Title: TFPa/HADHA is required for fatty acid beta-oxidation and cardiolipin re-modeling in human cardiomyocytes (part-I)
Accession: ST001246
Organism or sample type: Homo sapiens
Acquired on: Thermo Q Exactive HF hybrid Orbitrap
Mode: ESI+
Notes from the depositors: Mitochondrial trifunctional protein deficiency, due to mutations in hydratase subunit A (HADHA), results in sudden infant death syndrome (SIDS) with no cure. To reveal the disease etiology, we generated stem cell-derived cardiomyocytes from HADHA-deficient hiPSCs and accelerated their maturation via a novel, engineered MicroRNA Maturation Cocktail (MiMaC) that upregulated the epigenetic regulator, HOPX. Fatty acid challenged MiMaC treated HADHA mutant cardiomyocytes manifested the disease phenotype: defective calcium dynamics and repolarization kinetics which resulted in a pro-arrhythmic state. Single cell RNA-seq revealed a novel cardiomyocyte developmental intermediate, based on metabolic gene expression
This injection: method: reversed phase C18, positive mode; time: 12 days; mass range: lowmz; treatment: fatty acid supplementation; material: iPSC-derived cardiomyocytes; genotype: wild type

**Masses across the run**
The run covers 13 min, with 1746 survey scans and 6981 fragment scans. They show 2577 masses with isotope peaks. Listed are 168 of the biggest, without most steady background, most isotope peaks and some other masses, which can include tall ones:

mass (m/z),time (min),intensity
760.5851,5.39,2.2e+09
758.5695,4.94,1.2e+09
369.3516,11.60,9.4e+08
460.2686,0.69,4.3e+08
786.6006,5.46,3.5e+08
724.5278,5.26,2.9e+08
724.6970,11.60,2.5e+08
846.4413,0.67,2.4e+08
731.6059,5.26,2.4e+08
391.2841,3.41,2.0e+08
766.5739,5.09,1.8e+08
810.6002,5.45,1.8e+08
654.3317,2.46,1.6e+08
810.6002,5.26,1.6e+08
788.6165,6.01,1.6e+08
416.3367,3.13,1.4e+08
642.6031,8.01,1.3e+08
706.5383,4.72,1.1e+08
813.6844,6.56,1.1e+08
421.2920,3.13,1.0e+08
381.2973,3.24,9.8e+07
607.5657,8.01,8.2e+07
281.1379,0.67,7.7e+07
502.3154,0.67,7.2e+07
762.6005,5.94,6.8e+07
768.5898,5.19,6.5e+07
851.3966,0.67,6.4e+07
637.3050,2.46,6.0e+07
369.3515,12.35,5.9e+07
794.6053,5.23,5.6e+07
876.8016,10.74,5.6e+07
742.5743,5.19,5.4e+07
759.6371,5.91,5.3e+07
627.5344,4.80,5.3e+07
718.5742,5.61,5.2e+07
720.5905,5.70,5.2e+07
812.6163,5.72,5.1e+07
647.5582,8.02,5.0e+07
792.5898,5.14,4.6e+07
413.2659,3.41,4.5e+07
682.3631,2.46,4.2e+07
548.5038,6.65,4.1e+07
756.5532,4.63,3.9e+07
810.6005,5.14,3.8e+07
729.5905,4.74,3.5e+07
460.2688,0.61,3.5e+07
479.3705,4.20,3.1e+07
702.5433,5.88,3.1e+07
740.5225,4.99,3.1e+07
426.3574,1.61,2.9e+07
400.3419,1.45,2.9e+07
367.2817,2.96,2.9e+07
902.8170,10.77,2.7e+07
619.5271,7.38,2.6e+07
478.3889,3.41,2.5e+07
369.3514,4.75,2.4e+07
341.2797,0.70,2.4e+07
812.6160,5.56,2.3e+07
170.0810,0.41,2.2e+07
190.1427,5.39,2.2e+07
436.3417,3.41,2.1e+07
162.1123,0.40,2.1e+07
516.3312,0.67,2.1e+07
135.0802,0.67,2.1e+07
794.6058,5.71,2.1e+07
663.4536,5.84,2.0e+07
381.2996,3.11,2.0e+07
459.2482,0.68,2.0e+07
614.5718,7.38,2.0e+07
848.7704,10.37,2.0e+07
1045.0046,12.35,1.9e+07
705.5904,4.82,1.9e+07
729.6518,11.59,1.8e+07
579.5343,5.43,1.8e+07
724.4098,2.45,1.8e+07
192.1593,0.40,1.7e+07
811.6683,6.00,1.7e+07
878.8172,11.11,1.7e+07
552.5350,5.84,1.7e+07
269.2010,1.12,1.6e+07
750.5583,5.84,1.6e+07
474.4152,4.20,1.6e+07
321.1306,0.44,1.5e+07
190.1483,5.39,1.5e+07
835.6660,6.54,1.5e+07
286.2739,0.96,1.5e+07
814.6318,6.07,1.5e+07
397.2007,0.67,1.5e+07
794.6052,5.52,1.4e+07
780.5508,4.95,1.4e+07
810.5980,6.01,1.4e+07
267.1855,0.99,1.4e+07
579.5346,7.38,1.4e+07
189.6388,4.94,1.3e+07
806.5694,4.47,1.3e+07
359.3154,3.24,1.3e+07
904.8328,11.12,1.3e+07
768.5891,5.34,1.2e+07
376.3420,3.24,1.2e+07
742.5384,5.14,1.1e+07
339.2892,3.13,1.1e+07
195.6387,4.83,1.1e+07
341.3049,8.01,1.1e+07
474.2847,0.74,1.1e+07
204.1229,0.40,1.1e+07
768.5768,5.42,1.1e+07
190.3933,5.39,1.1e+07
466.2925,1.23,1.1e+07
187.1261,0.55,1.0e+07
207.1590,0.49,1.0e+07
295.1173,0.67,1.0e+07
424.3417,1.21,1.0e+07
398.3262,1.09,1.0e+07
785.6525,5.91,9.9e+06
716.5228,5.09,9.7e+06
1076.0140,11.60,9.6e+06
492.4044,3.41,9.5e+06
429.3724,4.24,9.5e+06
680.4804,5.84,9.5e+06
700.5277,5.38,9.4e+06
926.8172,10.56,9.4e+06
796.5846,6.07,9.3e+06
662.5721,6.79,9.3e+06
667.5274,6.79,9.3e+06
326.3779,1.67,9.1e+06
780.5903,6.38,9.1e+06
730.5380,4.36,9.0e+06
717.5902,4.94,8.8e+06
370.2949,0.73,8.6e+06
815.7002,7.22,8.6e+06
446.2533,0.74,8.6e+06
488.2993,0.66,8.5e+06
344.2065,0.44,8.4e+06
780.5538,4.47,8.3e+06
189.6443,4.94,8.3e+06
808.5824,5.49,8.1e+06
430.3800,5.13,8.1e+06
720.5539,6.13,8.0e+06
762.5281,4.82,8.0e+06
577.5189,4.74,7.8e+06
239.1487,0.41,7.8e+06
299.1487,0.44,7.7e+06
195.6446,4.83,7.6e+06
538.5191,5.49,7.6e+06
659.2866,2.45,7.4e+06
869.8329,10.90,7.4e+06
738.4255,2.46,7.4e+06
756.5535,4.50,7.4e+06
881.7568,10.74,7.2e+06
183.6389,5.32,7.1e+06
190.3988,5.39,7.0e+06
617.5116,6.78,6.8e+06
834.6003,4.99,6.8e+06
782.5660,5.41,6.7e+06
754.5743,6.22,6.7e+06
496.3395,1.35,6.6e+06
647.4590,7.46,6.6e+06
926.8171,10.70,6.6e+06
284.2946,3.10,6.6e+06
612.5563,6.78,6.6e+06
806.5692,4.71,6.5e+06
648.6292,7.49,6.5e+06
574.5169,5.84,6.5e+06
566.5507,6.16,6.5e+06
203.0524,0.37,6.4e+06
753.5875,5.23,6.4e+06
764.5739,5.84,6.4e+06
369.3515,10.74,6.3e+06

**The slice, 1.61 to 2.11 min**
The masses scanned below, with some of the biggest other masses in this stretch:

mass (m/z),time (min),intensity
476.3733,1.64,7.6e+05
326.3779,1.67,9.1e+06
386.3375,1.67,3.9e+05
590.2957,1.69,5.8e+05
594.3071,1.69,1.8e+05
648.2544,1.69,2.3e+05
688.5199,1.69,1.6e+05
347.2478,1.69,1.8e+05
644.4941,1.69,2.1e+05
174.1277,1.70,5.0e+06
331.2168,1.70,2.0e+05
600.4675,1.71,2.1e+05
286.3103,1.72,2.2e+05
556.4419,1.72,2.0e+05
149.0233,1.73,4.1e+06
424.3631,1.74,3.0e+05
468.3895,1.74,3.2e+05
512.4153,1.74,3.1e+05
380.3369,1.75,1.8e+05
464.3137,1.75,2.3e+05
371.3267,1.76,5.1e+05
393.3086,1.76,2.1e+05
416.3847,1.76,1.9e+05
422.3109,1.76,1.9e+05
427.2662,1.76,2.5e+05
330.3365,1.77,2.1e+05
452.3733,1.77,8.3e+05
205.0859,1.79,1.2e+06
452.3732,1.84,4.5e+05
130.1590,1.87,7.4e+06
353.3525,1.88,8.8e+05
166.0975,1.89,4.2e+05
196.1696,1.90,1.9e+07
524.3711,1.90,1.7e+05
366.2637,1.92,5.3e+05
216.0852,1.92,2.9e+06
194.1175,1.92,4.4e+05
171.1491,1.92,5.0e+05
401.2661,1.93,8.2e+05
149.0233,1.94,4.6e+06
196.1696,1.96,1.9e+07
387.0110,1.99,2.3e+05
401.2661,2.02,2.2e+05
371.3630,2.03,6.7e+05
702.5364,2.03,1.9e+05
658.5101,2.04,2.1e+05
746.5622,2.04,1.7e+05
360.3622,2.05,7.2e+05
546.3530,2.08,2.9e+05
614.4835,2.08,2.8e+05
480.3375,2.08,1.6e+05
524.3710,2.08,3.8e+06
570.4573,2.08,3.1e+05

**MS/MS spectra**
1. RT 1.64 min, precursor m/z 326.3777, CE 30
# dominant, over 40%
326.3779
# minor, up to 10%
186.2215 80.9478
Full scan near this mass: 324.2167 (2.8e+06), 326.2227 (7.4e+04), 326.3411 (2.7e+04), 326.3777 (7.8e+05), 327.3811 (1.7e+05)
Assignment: [M]+ of C22H48N; a weak lead is Didecyl-dimethylammonium, CCCCCCCCCC[N+](C)(C)CCCCCCCCCC or something close to it. This scan alone may not settle the call.
Peaks:
- 186.2215 C12H28N+
- 326.3779 C22H48N+ precursor
Ranked candidates for C22H48N [M]+:
- 0.32 Didecyl-dimethylammonium, CCCCCCCCCC[N+](C)(C)CCCCCCCCCC
- 0.68 none of these

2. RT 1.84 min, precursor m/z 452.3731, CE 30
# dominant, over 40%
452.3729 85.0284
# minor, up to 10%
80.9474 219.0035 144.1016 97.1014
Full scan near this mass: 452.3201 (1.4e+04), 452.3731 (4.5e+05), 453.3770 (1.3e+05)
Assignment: Best ion formula, uncertain: C27H50NO4+.
Peaks:
- 85.0284 C4H5O2+
- 452.3729 C27H50NO4+ precursor

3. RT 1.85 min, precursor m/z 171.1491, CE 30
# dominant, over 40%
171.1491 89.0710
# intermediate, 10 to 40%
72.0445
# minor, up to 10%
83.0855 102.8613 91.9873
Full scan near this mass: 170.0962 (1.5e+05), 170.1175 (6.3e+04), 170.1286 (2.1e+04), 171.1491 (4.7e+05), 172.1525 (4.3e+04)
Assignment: Ion C9H19N2O+, likely [M+H]+ of C9H18N2O; structure open.
Peaks:
- 72.0445 C3H6NO+ (C6H13N lost)
- 83.0855 C6H11+ (C3H8N2O lost)
- 89.0710 C3H9N2O+ (C6H10 lost)
- 171.1491 C9H19N2O+ precursor
Ranked candidates for C9H18N2O [M+H]+:
- 0.23 3-Cyclohexyl-1,1-dimethylurea, CN(C)C(=O)NC1CCCCC1
- 0.77 none of these

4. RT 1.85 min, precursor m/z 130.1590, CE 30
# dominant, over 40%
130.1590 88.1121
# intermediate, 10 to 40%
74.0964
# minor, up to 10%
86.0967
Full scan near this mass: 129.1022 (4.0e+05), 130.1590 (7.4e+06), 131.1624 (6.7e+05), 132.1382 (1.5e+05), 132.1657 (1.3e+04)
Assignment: The ion is C8H20N+.
Peaks:
- 74.0964 C4H12N+ (C4H8 lost)
- 88.1121 C5H14N+ (C3H6 lost)
- 130.1590 C8H20N+ precursor

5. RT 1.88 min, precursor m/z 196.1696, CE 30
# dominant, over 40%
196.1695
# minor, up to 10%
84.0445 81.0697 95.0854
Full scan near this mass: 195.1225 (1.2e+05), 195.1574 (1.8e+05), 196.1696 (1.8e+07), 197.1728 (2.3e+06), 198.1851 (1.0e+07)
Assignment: The ion is C12H22NO+.
Peaks:
- 81.0697 C6H9+
- 84.0445 C4H6NO+
- 95.0854 C7H11+
- 196.1695 C12H22NO+ precursor

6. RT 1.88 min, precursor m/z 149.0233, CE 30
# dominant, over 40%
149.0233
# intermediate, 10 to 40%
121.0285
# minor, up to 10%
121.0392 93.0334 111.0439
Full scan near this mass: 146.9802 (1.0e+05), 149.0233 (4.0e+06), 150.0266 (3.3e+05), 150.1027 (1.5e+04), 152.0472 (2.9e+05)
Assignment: The ion is C8H5O3+.
Peaks:
- 93.0334 C6H5O+ (C2O2 lost)
- 121.0285 C7H5O2+ (CO lost)
- 149.0233 C8H5O3+ precursor

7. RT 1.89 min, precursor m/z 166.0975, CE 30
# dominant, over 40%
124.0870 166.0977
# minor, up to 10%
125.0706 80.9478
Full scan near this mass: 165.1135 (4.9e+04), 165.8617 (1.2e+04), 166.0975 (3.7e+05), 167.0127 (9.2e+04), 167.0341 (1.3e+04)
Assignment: Ion C8H12N3O+, likely [M+H]+ of C8H11N3O; structure open.
Peaks:
- 124.0870 C6H10N3+ (C2H2O lost)
- 125.0706 C6H9N2O+ (C2H3N lost)
- 166.0977 C8H12N3O+ precursor

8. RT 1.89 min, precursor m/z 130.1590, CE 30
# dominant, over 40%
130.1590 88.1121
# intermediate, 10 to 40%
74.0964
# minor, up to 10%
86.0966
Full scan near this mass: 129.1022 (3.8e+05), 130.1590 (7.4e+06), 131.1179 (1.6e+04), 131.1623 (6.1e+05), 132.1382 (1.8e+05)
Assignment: The ion is C8H20N+.
Peaks:
- 74.0964 C4H12N+ (C4H8 lost)
- 88.1121 C5H14N+ (C3H6 lost)
- 130.1590 C8H20N+ precursor

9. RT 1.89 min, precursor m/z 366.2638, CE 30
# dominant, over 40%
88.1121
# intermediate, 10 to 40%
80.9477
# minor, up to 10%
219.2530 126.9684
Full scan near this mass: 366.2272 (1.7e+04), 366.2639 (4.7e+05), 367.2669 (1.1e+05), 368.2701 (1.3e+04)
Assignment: The ion is C21H36NO4+.
Peaks:
- 88.1121 C5H14N+

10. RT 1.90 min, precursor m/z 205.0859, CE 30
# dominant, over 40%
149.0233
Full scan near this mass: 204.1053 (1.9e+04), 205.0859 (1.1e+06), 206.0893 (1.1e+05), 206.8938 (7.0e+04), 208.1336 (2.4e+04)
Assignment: The ion is C12H13O3+.
Peaks:
- 149.0233 C8H5O3+ (C4H8 lost)

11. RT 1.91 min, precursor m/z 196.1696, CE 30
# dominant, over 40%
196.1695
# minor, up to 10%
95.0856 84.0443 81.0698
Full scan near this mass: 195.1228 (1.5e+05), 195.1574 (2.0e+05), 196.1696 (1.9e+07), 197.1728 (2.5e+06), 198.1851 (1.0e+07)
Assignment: The ion is C12H22NO+.
Peaks:
- 81.0698 C6H9+
- 84.0443 C4H6NO+
- 95.0856 C7H11+
- 196.1695 C12H22NO+ precursor

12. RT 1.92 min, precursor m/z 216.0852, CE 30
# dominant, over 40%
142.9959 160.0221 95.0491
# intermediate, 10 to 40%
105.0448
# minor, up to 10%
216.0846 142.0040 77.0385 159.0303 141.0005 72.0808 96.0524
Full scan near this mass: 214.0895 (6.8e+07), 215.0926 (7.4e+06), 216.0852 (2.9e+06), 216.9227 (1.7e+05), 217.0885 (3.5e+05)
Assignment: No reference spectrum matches. No formula scored well. Losses from the precursor: C4H8 to 160.0221. Fragments with one fitting formula: 105.0448 C6H5N2+, 95.0491 C6H7O+, 77.0385 C6H5+.

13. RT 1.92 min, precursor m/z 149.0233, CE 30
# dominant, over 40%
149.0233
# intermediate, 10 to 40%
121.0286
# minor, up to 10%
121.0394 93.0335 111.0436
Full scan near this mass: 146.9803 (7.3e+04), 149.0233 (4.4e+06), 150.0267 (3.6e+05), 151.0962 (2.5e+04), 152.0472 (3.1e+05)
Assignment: The ion is C8H5O3+.
Peaks:
- 93.0335 C6H5O+ (C2O2 lost)
- 121.0286 C7H5O2+ (CO lost)
- 149.0233 C8H5O3+ precursor

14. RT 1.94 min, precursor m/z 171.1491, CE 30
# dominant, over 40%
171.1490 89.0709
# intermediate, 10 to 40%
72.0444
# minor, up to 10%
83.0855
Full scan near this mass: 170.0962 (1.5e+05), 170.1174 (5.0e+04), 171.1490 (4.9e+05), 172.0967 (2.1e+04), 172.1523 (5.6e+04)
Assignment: Ion C9H19N2O+, likely [M+H]+ of C9H18N2O; structure open.
Peaks:
- 72.0444 C3H6NO+ (C6H13N lost)
- 83.0855 C6H11+ (C3H8N2O lost)
- 89.0709 C3H9N2O+ (C6H10 lost)
- 171.1490 C9H19N2O+ precursor
Ranked candidates for C9H18N2O [M+H]+:
- 0.23 3-Cyclohexyl-1,1-dimethylurea, CN(C)C(=O)NC1CCCCC1
- 0.77 none of these

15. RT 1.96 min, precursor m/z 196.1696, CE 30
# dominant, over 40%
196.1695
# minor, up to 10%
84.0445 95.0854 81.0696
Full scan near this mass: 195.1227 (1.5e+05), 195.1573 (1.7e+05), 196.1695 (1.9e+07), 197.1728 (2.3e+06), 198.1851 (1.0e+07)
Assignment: The ion is C12H22NO+.
Peaks:
- 81.0696 C6H9+
- 84.0445 C4H6NO+
- 95.0854 C7H11+
- 196.1695 C12H22NO+ precursor

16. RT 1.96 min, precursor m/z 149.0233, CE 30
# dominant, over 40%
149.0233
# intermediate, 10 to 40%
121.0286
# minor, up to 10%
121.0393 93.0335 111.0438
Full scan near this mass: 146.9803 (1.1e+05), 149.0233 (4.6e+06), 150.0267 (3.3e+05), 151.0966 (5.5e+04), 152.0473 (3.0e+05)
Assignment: The ion is C8H5O3+.
Peaks:
- 93.0335 C6H5O+ (C2O2 lost)
- 121.0286 C7H5O2+ (CO lost)
- 149.0233 C8H5O3+ precursor

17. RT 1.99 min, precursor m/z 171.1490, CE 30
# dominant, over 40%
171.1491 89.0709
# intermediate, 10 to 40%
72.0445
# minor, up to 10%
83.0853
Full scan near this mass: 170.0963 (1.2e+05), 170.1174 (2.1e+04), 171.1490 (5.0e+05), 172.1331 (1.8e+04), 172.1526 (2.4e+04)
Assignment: Ion C9H19N2O+, likely [M+H]+ of C9H18N2O; structure open.
Peaks:
- 72.0445 C3H6NO+ (C6H13N lost)
- 83.0853 C6H11+ (C3H8N2O lost)
- 89.0709 C3H9N2O+ (C6H10 lost)
- 171.1491 C9H19N2O+ precursor
Ranked candidates for C9H18N2O [M+H]+:
- 0.23 3-Cyclohexyl-1,1-dimethylurea, CN(C)C(=O)NC1CCCCC1
- 0.77 none of these

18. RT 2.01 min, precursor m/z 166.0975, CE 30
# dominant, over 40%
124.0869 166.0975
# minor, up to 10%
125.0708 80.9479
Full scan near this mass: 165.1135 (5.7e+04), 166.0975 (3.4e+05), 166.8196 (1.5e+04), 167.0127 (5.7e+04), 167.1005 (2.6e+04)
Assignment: Ion C8H12N3O+, likely [M+H]+ of C8H11N3O; structure open. Class: Organonitrogen compounds.
Peaks:
- 124.0869 C6H10N3+ (C2H2O lost)
- 125.0708 C6H9N2O+ (C2H3N lost)
- 166.0975 C8H12N3O+ precursor
Ranked candidates for C8H11N3O [M+H]+:
- 0.08 N-(2,5-dimethylpyrimidin-4-yl)acetamide, CC(=O)Nc1nc(C)ncc1C (in silico)
- 0.06 N-(2,6-dimethylpyrimidin-4-yl)acetamide, CC(=O)Nc1cc(C)nc(C)n1 (in silico)
- 0.06 N-(4,6-dimethylpyrimidin-2-yl)acetamide, CC(=O)Nc1nc(C)cc(C)n1
- 0.80 none of these

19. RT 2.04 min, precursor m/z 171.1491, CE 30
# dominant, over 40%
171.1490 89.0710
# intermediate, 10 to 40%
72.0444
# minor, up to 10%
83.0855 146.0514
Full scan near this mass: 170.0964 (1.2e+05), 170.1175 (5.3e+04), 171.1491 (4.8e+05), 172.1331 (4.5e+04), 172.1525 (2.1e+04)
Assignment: Ion C9H19N2O+, likely [M+H]+ of C9H18N2O; structure open.
Peaks:
- 72.0444 C3H6NO+ (C6H13N lost)
- 83.0855 C6H11+ (C3H8N2O lost)
- 89.0710 C3H9N2O+ (C6H10 lost)
- 171.1490 C9H19N2O+ precursor
Ranked candidates for C9H18N2O [M+H]+:
- 0.23 3-Cyclohexyl-1,1-dimethylurea, CN(C)C(=O)NC1CCCCC1
- 0.77 none of these

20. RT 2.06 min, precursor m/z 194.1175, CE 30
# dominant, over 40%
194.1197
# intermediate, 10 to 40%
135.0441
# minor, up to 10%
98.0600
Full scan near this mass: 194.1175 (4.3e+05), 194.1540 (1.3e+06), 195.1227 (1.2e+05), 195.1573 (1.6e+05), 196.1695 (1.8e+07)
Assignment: The ion is C11H16NO2+.
Peaks:
- 98.0600 C5H8NO+ (C6H8O lost)
- 135.0441 C8H7O2+ (C3H9N lost)
- 194.1197 C11H16NO2+ precursor

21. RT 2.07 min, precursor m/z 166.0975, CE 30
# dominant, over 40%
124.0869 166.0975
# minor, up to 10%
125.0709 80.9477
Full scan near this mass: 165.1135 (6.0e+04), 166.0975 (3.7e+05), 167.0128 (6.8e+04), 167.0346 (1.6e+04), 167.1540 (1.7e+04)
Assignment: Ion C8H12N3O+, likely [M+H]+ of C8H11N3O; structure open.
Peaks:
- 124.0869 C6H10N3+ (C2H2O lost)
- 125.0709 C6H9N2O+ (C2H3N lost)
- 166.0975 C8H12N3O+ precursor
Ranked candidates for C8H11N3O [M+H]+:
- 0.08 N-(2,5-dimethylpyrimidin-4-yl)acetamide, CC(=O)Nc1nc(C)ncc1C (in silico)
- 0.06 N-(2,6-dimethylpyrimidin-4-yl)acetamide, CC(=O)Nc1cc(C)nc(C)n1 (in silico)
- 0.06 N-(4,6-dimethylpyrimidin-2-yl)acetamide, CC(=O)Nc1nc(C)cc(C)n1
- 0.80 none of these

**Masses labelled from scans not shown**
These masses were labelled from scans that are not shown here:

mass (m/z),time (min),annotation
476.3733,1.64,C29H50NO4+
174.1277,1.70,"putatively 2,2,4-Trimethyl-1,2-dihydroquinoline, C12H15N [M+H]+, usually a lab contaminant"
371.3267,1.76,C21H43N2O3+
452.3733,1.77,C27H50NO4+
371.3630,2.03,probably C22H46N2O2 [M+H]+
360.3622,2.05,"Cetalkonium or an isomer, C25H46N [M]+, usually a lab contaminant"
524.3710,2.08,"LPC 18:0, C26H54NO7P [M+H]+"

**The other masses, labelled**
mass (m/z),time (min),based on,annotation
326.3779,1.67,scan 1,"tentatively Didecyl-dimethylammonium or an isomer, C22H48N [M]+, usually a lab contaminant"
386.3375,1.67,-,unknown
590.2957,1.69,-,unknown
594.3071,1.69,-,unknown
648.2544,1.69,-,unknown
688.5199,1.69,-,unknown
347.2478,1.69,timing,"probably [2M+H]+ of the molecule that gives 174.1277 (putatively 2,2,4-Trimethyl-1,2-dihydroquinoline), usually a lab contaminant"
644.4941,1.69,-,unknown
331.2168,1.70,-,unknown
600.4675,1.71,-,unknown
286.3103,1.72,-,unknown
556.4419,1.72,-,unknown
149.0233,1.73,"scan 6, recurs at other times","C8H5O3+ (perhaps background, or a peak's tail)"
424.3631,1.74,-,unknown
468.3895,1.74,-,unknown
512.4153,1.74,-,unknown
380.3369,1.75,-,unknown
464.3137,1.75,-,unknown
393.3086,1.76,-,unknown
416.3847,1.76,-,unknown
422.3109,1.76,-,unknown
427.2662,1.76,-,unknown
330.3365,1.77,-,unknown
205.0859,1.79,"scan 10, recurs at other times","C12H13O3+ (perhaps background, or a peak's tail)"
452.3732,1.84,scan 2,tentatively C27H50NO4+
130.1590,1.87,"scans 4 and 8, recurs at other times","C8H20N+ (perhaps background, or a peak's tail)"
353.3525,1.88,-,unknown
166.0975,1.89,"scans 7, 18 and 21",probably C8H11N3O [M+H]+
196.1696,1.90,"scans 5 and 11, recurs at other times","C12H22NO+ (perhaps background, or a peak's tail)"
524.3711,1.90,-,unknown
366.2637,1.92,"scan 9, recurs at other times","C21H36NO4+ (perhaps background, or a peak's tail)"
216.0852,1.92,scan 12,unknown
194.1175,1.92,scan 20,C11H16NO2+
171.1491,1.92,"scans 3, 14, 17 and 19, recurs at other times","probably C9H18N2O [M+H]+ (perhaps background, or a peak's tail)"
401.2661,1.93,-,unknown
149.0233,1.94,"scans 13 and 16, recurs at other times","C8H5O3+ (perhaps background, or a peak's tail)"
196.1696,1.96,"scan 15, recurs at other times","C12H22NO+ (perhaps background, or a peak's tail)"
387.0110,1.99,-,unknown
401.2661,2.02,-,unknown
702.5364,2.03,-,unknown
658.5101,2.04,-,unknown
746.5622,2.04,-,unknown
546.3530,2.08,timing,probably [M+Na]+ of the molecule that gives 524.3710 (LPC 18:0)
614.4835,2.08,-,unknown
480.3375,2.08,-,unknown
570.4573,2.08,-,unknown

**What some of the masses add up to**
- At 1.70 min, 2 masses probably come from one molecule, putatively 2,2,4-Trimethyl-1,2-dihydroquinoline (C12H15N), usually a lab contaminant: 174.1277 [M+H]+ and 347.2478 [2M+H]+.
- At 2.08 min, 2 masses probably come from one molecule, LPC 18:0 (C26H54NO7P): 524.3710 [M+H]+ and 546.3530 [M+Na]+.